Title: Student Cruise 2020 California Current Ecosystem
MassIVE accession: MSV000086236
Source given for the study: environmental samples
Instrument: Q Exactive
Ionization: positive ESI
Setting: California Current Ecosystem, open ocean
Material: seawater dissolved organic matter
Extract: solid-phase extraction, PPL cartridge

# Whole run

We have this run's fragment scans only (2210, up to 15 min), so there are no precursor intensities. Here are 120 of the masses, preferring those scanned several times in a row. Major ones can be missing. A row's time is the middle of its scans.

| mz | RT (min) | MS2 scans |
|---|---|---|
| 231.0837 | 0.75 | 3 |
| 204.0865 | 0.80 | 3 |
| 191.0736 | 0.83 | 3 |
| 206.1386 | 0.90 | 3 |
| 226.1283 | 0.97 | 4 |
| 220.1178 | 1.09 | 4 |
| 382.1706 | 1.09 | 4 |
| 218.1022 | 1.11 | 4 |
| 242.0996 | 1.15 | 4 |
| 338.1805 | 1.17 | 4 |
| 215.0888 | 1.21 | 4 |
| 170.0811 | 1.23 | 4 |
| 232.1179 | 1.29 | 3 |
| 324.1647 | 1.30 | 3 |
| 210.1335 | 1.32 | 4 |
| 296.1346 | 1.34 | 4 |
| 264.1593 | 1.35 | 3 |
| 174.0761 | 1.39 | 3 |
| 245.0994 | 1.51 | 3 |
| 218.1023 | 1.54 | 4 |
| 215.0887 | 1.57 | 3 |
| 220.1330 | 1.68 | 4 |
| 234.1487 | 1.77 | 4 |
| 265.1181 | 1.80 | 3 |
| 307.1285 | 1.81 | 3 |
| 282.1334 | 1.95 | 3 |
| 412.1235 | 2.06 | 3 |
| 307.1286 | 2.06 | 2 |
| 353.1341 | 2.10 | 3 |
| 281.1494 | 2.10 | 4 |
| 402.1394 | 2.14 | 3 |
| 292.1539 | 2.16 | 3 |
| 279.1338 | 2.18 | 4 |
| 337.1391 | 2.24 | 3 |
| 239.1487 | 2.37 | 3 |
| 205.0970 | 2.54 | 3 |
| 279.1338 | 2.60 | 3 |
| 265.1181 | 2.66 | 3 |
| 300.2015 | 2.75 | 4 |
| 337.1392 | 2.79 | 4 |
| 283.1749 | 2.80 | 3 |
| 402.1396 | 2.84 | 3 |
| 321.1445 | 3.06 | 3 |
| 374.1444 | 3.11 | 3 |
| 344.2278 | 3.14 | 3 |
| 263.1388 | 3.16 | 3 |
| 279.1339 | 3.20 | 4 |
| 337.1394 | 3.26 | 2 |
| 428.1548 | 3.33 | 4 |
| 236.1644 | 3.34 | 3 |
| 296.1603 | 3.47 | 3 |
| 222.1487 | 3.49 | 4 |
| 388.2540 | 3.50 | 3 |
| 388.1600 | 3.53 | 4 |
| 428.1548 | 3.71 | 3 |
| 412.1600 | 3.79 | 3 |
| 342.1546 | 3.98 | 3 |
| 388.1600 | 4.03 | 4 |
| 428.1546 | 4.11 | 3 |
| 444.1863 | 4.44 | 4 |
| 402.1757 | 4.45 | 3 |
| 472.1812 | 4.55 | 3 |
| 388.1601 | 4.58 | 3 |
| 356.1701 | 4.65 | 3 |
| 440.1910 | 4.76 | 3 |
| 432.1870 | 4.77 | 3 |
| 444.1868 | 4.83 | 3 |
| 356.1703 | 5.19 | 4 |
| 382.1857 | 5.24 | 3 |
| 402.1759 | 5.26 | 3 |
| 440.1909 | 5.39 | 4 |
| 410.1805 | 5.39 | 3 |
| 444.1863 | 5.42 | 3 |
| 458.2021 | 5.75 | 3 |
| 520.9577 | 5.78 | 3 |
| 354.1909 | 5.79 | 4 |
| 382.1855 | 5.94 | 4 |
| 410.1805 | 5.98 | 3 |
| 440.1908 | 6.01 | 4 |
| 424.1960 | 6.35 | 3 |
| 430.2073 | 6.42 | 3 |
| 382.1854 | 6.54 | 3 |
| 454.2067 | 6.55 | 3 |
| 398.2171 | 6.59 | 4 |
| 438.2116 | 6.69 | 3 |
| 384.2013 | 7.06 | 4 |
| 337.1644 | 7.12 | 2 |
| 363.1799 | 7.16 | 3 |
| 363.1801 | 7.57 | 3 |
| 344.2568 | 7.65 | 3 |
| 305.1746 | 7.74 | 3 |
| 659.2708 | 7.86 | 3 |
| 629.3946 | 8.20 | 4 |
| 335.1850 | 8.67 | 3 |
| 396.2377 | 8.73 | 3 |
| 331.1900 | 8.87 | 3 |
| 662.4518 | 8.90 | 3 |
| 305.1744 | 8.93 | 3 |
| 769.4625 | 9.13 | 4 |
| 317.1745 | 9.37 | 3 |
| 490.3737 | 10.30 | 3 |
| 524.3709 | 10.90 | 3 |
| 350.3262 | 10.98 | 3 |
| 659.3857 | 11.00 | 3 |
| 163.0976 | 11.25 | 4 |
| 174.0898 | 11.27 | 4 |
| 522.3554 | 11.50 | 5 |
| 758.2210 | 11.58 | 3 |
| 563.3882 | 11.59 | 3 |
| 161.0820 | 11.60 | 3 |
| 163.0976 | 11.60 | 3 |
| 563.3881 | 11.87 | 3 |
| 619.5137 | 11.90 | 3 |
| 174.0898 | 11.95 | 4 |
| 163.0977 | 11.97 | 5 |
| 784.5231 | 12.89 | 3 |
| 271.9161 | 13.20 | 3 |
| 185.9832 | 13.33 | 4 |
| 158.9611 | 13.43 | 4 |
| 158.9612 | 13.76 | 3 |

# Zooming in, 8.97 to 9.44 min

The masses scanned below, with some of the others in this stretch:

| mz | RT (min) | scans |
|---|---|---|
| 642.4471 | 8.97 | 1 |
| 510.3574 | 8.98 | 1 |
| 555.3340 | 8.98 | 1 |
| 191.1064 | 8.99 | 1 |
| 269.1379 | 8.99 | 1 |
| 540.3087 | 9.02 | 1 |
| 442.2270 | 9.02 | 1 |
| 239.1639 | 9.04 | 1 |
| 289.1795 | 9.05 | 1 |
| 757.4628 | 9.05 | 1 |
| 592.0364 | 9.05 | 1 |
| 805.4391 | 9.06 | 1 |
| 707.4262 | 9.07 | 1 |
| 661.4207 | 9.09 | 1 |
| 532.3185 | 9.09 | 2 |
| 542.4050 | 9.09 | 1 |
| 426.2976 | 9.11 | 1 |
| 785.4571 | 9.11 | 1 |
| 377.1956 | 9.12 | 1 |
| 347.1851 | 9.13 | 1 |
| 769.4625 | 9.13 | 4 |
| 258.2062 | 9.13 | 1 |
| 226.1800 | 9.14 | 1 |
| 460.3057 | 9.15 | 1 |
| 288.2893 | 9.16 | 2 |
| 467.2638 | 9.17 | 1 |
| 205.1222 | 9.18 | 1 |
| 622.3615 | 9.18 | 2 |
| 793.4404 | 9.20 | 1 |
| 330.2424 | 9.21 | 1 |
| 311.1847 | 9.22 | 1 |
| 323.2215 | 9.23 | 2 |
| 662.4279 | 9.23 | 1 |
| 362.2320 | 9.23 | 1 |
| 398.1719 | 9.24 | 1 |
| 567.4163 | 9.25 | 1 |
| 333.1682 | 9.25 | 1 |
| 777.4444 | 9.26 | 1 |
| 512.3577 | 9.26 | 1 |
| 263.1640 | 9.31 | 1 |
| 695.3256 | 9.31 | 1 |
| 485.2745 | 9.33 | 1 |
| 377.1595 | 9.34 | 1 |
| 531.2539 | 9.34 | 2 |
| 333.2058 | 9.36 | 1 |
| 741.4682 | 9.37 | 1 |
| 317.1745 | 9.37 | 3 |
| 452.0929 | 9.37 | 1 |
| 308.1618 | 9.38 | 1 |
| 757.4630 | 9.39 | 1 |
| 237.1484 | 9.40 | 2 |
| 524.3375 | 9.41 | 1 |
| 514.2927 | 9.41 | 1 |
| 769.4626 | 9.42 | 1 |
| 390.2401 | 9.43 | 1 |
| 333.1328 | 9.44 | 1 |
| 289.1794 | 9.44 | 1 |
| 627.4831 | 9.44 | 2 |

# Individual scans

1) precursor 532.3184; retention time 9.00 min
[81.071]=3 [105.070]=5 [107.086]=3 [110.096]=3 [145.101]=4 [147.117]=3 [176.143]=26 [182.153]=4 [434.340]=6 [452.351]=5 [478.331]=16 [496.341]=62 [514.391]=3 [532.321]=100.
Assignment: Low-mass fragments fit 145.101 C11H13+, 105.070 C8H9+. No confident formula. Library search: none.

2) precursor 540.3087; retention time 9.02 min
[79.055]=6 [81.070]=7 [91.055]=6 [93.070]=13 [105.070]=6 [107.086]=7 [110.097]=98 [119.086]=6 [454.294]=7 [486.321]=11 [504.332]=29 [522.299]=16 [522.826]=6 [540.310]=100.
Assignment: Neutral losses: H2O to 522.299. Low-mass fragments fit 119.086 C9H11+, 110.097 C7H12N+, 107.086 C8H11+, 105.070 C8H9+, 93.070 C7H9+, 91.055 C7H7+, 81.070 C6H9+, 79.055 C6H7+. Tentative formulas, best first: C29H47ClNO6+, score 0.14. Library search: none.

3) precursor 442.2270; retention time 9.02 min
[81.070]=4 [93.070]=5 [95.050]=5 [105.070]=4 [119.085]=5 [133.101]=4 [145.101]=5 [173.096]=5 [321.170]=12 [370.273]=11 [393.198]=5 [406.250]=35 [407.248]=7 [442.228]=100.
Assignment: Low-mass fragments fit 173.096 C12H13O+, 145.101 C11H13+, 105.070 C8H9+, 95.050 C6H7O+, 93.070 C7H9+, 81.070 C6H9+. No confident formula. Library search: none.

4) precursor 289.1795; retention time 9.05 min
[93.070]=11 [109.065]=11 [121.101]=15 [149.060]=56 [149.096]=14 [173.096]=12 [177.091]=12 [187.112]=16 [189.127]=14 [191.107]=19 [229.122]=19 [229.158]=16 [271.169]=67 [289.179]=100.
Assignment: C18H25O3+; most likely C18H24O3 as [M+H]+. No structure assigned.
Fragment ions:
m/z 93.070 C7H9+
m/z 109.065 C7H9O+
m/z 121.101 C9H13+
m/z 149.060 C9H9O2+
m/z 149.096 C10H13O+
m/z 173.096 C12H13O+
m/z 177.091 C11H13O2+
m/z 187.112 C13H15O+
m/z 189.127 C13H17O+
m/z 191.107 C12H15O2+
m/z 229.122 C15H17O2+
m/z 229.158 C16H21O+
m/z 289.179 precursor

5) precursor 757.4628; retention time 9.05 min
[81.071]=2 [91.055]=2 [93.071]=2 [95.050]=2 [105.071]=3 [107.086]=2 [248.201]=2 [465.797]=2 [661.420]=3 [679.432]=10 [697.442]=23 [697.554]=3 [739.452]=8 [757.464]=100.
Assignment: C42H65N2O10+; most likely C42H64N2O10 as [M+H]+. No structure assigned.
Fragment ions:
m/z 81.071 C6H9+
m/z 91.055 C7H7+
m/z 93.071 C7H9+
m/z 95.050 C6H7O+
m/z 105.071 C8H9+
m/z 107.086 C8H11+
m/z 248.201 C16H26NO+
m/z 661.420 C37H59NO9+•
m/z 679.432 C40H59N2O7+
m/z 697.442 C40H61N2O8+
m/z 757.464 precursor
Candidates for C42H64N2O10 [M+H]+, with the chance of each:
CNCCNCC1(O)C2OC(=O)C=C2C2C(CC3(O)C2(C)CCC2C3(O)CC3CC(C(C)C4CCCC4)CCC4C(O)CCC2(C=O)C34OC(C)=O)C1O (in silico): 0.05
CNCCNCC1(O)C2OC(=O)C=C2C2C(CC3(OC(C)=O)C2(C)CCC2C3(O)CC3CC(C(C)C4CCCC4)CCC4C(O)CCC2(C=O)C34O)C1O (in silico): 0.03
CNCCNCC1(O)C2OC(=O)C=C2C2C(CC3(O)C2(C)CCC2C3(O)CC3CC(C(C)C4CCCC4)CCC4C(OC(C)=O)CCC2(C=O)C34O)C1O (in silico): 0.03
something else: 0.89

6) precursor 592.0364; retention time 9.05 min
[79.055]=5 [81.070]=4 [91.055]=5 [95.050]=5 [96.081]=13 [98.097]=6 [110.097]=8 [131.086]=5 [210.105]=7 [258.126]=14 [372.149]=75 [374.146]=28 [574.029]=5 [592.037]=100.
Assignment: Low-mass fragments fit 131.086 C10H11+, 110.097 C7H12N+, 98.097 C6H12N+, 96.081 C6H10N+, 95.050 C6H7O+, 91.055 C7H7+, 81.070 C6H9+, 79.055 C6H7+. No confident formula. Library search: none.

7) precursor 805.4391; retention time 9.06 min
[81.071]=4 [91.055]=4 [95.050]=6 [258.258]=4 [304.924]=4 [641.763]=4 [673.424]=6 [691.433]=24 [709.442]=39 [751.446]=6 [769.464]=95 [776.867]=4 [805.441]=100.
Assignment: Neutral losses: HCl to 769.464. Low-mass fragments fit 95.050 C6H7O+. No confident formula. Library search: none.

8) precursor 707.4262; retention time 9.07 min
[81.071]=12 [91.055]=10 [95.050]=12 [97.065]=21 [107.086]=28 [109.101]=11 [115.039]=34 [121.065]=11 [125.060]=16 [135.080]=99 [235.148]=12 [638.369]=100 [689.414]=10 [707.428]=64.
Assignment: Tentative formulas, best first: C41H59N2O8+, score 0.54. The first would be C41H58N2O8 as [M+H]+. Under C41H59N2O8+: peaks explained: 638.369 C37H52NO8+, 235.148 C18H19+, 135.080 C9H11O+, 125.060 C7H9O2+, 121.065 C8H9O+, 115.039 C5H7O3+, 109.101 C8H13+, 107.086 C8H11+, 97.065 C6H9O+, 95.050 C6H7O+, 91.055 C7H7+, 81.071 C6H9+. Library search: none.

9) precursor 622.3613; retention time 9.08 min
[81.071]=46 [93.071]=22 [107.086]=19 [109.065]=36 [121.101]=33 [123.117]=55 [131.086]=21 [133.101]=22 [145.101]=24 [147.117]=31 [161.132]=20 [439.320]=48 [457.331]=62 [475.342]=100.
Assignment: C30H56NO10S+; most likely C30H52O10S as [M+NH4]+. No structure assigned.
Fragment ions:
m/z 81.071 C6H9+
m/z 93.071 C7H9+
m/z 107.086 C8H11+
m/z 109.065 C7H9O+
m/z 121.101 C9H13+
m/z 123.117 C9H15+
m/z 131.086 C10H11+
m/z 133.101 C10H13+
m/z 145.101 C11H13+
m/z 147.117 C11H15+
m/z 161.132 C12H17+
m/z 475.342 C29H47O5+

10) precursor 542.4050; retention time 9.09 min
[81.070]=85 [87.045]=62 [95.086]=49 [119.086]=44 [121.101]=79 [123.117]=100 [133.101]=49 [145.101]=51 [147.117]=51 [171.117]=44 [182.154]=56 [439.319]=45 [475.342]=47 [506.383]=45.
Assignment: Low-mass fragments fit 133.101 C10H13+, 123.117 C9H15+, 121.101 C9H13+, 119.086 C9H11+, 95.086 C7H11+, 87.045 C4H7O2+, 81.070 C6H9+. No confident formula. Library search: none.

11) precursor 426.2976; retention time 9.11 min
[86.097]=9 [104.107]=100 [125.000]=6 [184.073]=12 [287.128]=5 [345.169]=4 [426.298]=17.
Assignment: Tentatively the lipid LPC O-12:0 (C20H44NO6P, [M+H]+).
Fragment ions:
m/z 86.097 C5H12N+
m/z 104.107 C5H14NO+
m/z 125.000 C2H6O4P+
m/z 184.073 C5H15NO4P+
m/z 426.298 precursor

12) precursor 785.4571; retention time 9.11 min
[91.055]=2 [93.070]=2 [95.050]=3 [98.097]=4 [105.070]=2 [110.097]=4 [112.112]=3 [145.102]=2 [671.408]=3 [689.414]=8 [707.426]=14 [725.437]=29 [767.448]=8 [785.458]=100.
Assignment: Neutral losses: H2O to 767.448, C2H4O2 to 725.437. Low-mass fragments fit 145.102 C11H13+, 112.112 C7H14N+, 110.097 C7H12N+, 105.070 C8H9+, 98.097 C6H12N+, 95.050 C6H7O+, 93.070 C7H9+, 91.055 C7H7+. No confident formula. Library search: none.

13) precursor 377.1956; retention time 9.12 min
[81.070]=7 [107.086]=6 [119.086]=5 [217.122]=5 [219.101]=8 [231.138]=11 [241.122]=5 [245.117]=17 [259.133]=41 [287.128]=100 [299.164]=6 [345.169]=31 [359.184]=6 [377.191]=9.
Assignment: Composition C21H29O6+; not identified further.

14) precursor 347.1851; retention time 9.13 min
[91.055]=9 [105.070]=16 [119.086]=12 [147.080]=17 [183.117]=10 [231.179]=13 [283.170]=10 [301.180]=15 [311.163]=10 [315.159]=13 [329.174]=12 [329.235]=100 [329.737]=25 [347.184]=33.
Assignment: Composition C20H27O5+; not identified further.

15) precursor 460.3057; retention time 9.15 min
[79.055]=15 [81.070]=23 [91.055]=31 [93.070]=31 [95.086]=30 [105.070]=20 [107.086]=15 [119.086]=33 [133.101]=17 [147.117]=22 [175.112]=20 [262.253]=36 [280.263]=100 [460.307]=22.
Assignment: Composition C27H42NO5+; not identified further.
Fragment ions:
m/z 79.055 C6H7+
m/z 81.070 C6H9+
m/z 91.055 C7H7+
m/z 93.070 C7H9+
m/z 95.086 C7H11+
m/z 105.070 C8H9+
m/z 107.086 C8H11+
m/z 119.086 C9H11+
m/z 133.101 C10H13+
m/z 147.117 C11H15+
m/z 175.112 C12H15O+
m/z 262.253 C18H32N+
m/z 460.307 precursor

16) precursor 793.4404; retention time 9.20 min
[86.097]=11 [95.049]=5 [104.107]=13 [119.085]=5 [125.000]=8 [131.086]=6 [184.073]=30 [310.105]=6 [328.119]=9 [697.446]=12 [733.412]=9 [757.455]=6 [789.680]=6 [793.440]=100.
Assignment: Low-mass fragments fit 131.086 C10H11+, 119.085 C9H11+, 104.107 C5H14NO+, 95.049 C6H7O+, 86.097 C5H12N+. No confident formula. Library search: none.

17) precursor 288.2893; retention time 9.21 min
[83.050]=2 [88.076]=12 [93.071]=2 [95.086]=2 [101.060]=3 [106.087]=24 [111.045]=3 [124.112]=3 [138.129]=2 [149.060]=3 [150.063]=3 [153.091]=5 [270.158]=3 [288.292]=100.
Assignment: Composition C17H38NO2+; not identified further.
Fragment ions:
m/z 83.050 C5H7O+
m/z 93.071 C7H9+
m/z 95.086 C7H11+
m/z 101.060 C5H9O2+
m/z 288.292 precursor

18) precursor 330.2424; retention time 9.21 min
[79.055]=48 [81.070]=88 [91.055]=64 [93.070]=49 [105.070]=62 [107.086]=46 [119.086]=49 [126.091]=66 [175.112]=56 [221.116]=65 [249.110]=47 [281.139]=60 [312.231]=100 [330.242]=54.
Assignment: C21H32NO2+; most likely C21H31NO2 as [M+H]+. No structure assigned.
Fragment ions:
m/z 79.055 C6H7+
m/z 81.070 C6H9+
m/z 91.055 C7H7+
m/z 93.070 C7H9+
m/z 105.070 C8H9+
m/z 107.086 C8H11+
m/z 119.086 C9H11+
m/z 126.091 C7H12NO+
m/z 175.112 C12H15O+
m/z 330.242 precursor

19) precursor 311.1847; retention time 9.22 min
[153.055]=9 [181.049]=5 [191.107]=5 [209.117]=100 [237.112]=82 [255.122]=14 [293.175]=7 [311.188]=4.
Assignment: C17H27O5+; most likely C17H26O5 as [M+H]+. No structure assigned.
Fragment ions:
m/z 153.055 C8H9O3+
m/z 181.049 C9H9O4+
m/z 191.107 C12H15O2+
m/z 209.117 C12H17O3+
m/z 237.112 C13H17O4+
m/z 293.175 C17H25O4+
m/z 311.188 precursor

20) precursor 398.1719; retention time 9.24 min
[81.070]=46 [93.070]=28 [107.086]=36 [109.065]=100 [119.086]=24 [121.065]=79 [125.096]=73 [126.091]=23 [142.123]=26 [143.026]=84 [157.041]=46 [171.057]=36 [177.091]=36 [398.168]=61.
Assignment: Low-mass fragments fit 126.091 C7H12NO+, 125.096 C8H13O+, 121.065 C8H9O+, 119.086 C9H11+, 109.065 C7H9O+, 107.086 C8H11+, 93.070 C7H9+, 81.070 C6H9+. No confident formula. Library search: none.

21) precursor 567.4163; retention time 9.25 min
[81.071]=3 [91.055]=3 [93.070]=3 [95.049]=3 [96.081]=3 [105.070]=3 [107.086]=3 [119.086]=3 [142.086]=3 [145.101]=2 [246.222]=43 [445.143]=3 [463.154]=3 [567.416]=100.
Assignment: Low-mass fragments fit 145.101 C11H13+, 142.086 C7H12NO2+, 119.086 C9H11+, 107.086 C8H11+, 105.070 C8H9+, 96.081 C6H10N+, 95.049 C6H7O+, 93.070 C7H9+, 91.055 C7H7+, 81.071 C6H9+. No confident formula. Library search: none.

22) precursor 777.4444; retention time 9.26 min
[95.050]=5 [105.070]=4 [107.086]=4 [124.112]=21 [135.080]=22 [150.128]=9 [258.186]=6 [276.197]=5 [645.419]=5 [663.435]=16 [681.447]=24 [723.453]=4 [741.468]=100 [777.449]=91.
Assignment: Low-mass fragments fit 150.128 C10H16N+, 135.080 C9H11O+, 124.112 C8H14N+. No confident formula. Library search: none.

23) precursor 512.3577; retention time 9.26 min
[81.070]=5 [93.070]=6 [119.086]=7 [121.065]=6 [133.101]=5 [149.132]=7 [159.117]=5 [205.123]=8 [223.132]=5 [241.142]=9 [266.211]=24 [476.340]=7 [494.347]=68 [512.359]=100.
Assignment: C28H50NO7+; most likely C28H49NO7 as [M+H]+. No structure assigned.

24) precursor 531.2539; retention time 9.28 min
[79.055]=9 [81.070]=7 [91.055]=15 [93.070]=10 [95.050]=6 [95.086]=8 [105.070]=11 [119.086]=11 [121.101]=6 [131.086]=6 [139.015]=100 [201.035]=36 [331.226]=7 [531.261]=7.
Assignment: Low-mass fragments fit 131.086 C10H11+, 121.101 C9H13+, 119.086 C9H11+, 105.070 C8H9+, 95.086 C7H11+, 95.050 C6H7O+, 93.070 C7H9+, 91.055 C7H7+, 81.070 C6H9+, 79.055 C6H7+. No confident formula. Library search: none.

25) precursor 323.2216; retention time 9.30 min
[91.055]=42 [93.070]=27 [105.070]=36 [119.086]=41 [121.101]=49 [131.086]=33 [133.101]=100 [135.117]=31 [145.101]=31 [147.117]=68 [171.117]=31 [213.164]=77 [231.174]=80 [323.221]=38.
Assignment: Composition C19H31O4+; not identified further.
Fragment ions:
m/z 91.055 C7H7+
m/z 93.070 C7H9+
m/z 105.070 C8H9+
m/z 119.086 C9H11+
m/z 121.101 C9H13+
m/z 131.086 C10H11+
m/z 133.101 C10H13+
m/z 135.117 C10H15+
m/z 145.101 C11H13+
m/z 147.117 C11H15+
m/z 171.117 C13H15+
m/z 213.164 C16H21+
m/z 231.174 C16H23O+
m/z 323.221 precursor

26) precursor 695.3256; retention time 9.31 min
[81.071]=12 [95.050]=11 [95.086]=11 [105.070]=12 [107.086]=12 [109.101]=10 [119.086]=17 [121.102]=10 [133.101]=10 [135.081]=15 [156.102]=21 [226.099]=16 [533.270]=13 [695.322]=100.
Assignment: Low-mass fragments fit 156.102 C8H14NO2+, 135.081 C9H11O+, 133.101 C10H13+, 121.102 C9H13+, 119.086 C9H11+, 109.101 C8H13+, 107.086 C8H11+, 105.070 C8H9+, 95.086 C7H11+, 95.050 C6H7O+, 81.071 C6H9+. No confident formula. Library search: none.

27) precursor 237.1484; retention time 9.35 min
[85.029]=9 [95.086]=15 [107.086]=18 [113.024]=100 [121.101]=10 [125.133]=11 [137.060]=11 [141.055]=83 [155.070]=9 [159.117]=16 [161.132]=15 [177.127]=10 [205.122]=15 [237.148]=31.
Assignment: Composition C14H21O3+; not identified further.
Fragment ions:
m/z 85.029 C4H5O2+
m/z 95.086 C7H11+
m/z 107.086 C8H11+
m/z 113.024 C5H5O3+
m/z 121.101 C9H13+
m/z 125.133 C9H17+
m/z 137.060 C8H9O2+
m/z 141.055 C7H9O3+
m/z 155.070 C8H11O3+
m/z 159.117 C12H15+
m/z 161.132 C12H17+
m/z 177.127 C12H17O+
m/z 205.122 C13H17O2+
m/z 237.148 precursor

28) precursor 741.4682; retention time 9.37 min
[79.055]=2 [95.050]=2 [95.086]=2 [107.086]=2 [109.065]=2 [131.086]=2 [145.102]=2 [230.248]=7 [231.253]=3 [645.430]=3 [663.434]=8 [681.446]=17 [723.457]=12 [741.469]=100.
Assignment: Best ion formula, uncertain: C42H65N2O9+.

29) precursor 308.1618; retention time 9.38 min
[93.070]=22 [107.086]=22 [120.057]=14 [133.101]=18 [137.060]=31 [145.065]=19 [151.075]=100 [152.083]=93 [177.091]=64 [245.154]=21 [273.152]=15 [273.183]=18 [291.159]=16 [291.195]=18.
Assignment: Low-mass fragments fit 133.101 C10H13+, 107.086 C8H11+, 93.070 C7H9+. No confident formula. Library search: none.

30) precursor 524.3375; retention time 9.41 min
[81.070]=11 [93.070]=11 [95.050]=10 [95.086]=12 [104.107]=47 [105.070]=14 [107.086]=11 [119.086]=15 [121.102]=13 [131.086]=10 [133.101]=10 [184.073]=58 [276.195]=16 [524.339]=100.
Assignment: Tentative formulas, best first: C32H46NO5+, score 0.61. Under C32H46NO5+: peaks explained: 133.101 C10H13+, 131.086 C10H11+, 121.102 C9H13+, 119.086 C9H11+, 107.086 C8H11+, 105.070 C8H9+, 104.107 C5H14NO+, 95.086 C7H11+, 95.050 C6H7O+, 93.070 C7H9+, 81.070 C6H9+. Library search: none.

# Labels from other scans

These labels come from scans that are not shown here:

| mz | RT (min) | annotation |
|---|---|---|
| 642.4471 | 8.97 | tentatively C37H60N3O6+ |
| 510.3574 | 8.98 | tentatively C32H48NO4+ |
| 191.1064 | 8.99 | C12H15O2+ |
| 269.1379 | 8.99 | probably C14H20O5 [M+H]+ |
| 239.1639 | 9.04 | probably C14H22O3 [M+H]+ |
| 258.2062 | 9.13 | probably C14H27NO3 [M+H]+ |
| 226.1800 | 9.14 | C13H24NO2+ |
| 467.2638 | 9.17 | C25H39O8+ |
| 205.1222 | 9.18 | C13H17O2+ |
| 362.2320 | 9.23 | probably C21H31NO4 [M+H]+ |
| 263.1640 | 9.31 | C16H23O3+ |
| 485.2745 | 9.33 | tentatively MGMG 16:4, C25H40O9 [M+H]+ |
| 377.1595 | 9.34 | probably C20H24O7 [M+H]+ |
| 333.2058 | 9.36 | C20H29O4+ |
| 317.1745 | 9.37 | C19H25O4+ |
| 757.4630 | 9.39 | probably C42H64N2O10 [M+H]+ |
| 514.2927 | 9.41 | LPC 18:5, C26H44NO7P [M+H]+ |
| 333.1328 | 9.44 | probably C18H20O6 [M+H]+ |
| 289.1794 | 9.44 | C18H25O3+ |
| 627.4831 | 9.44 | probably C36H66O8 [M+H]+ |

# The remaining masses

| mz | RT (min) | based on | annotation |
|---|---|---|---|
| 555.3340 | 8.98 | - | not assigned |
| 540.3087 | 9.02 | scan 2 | not assigned |
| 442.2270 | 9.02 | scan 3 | not assigned |
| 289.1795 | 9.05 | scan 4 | probably C18H24O3 [M+H]+ |
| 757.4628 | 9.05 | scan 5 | probably C42H64N2O10 [M+H]+ |
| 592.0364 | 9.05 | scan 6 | not assigned |
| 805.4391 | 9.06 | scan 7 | not assigned |
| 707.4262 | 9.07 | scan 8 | not assigned |
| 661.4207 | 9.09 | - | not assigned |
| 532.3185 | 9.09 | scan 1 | not assigned |
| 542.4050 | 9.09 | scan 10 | not assigned |
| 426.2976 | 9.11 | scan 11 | tentatively LPC O-12:0, C20H44NO6P [M+H]+, often an added standard |
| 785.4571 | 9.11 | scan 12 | not assigned |
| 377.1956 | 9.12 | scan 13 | probably C21H29O6+ |
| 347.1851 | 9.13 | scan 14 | probably C20H27O5+ |
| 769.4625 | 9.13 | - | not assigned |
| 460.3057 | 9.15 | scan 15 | C27H42NO5+ |
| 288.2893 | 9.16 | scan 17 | C17H38NO2+ |
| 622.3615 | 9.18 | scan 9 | probably C30H52O10S [M+NH4]+ |
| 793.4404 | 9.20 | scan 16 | not assigned |
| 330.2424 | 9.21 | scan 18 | probably C21H31NO2 [M+H]+ |
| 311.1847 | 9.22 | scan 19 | probably C17H26O5 [M+H]+ |
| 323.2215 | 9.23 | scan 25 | C19H31O4+ |
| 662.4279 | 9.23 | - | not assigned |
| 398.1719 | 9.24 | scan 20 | not assigned |
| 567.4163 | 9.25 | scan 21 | not assigned |
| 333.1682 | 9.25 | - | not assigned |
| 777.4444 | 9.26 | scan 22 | not assigned |
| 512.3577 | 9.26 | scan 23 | probably C28H49NO7 [M+H]+ |
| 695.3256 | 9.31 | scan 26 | not assigned |
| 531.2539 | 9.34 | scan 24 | not assigned |
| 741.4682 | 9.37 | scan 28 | tentatively C42H65N2O9+ |
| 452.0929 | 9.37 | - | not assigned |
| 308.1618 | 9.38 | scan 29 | not assigned |
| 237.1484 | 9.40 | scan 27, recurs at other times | C14H21O3+ (perhaps background, or a peak's tail) |
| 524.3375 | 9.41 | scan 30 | not assigned |
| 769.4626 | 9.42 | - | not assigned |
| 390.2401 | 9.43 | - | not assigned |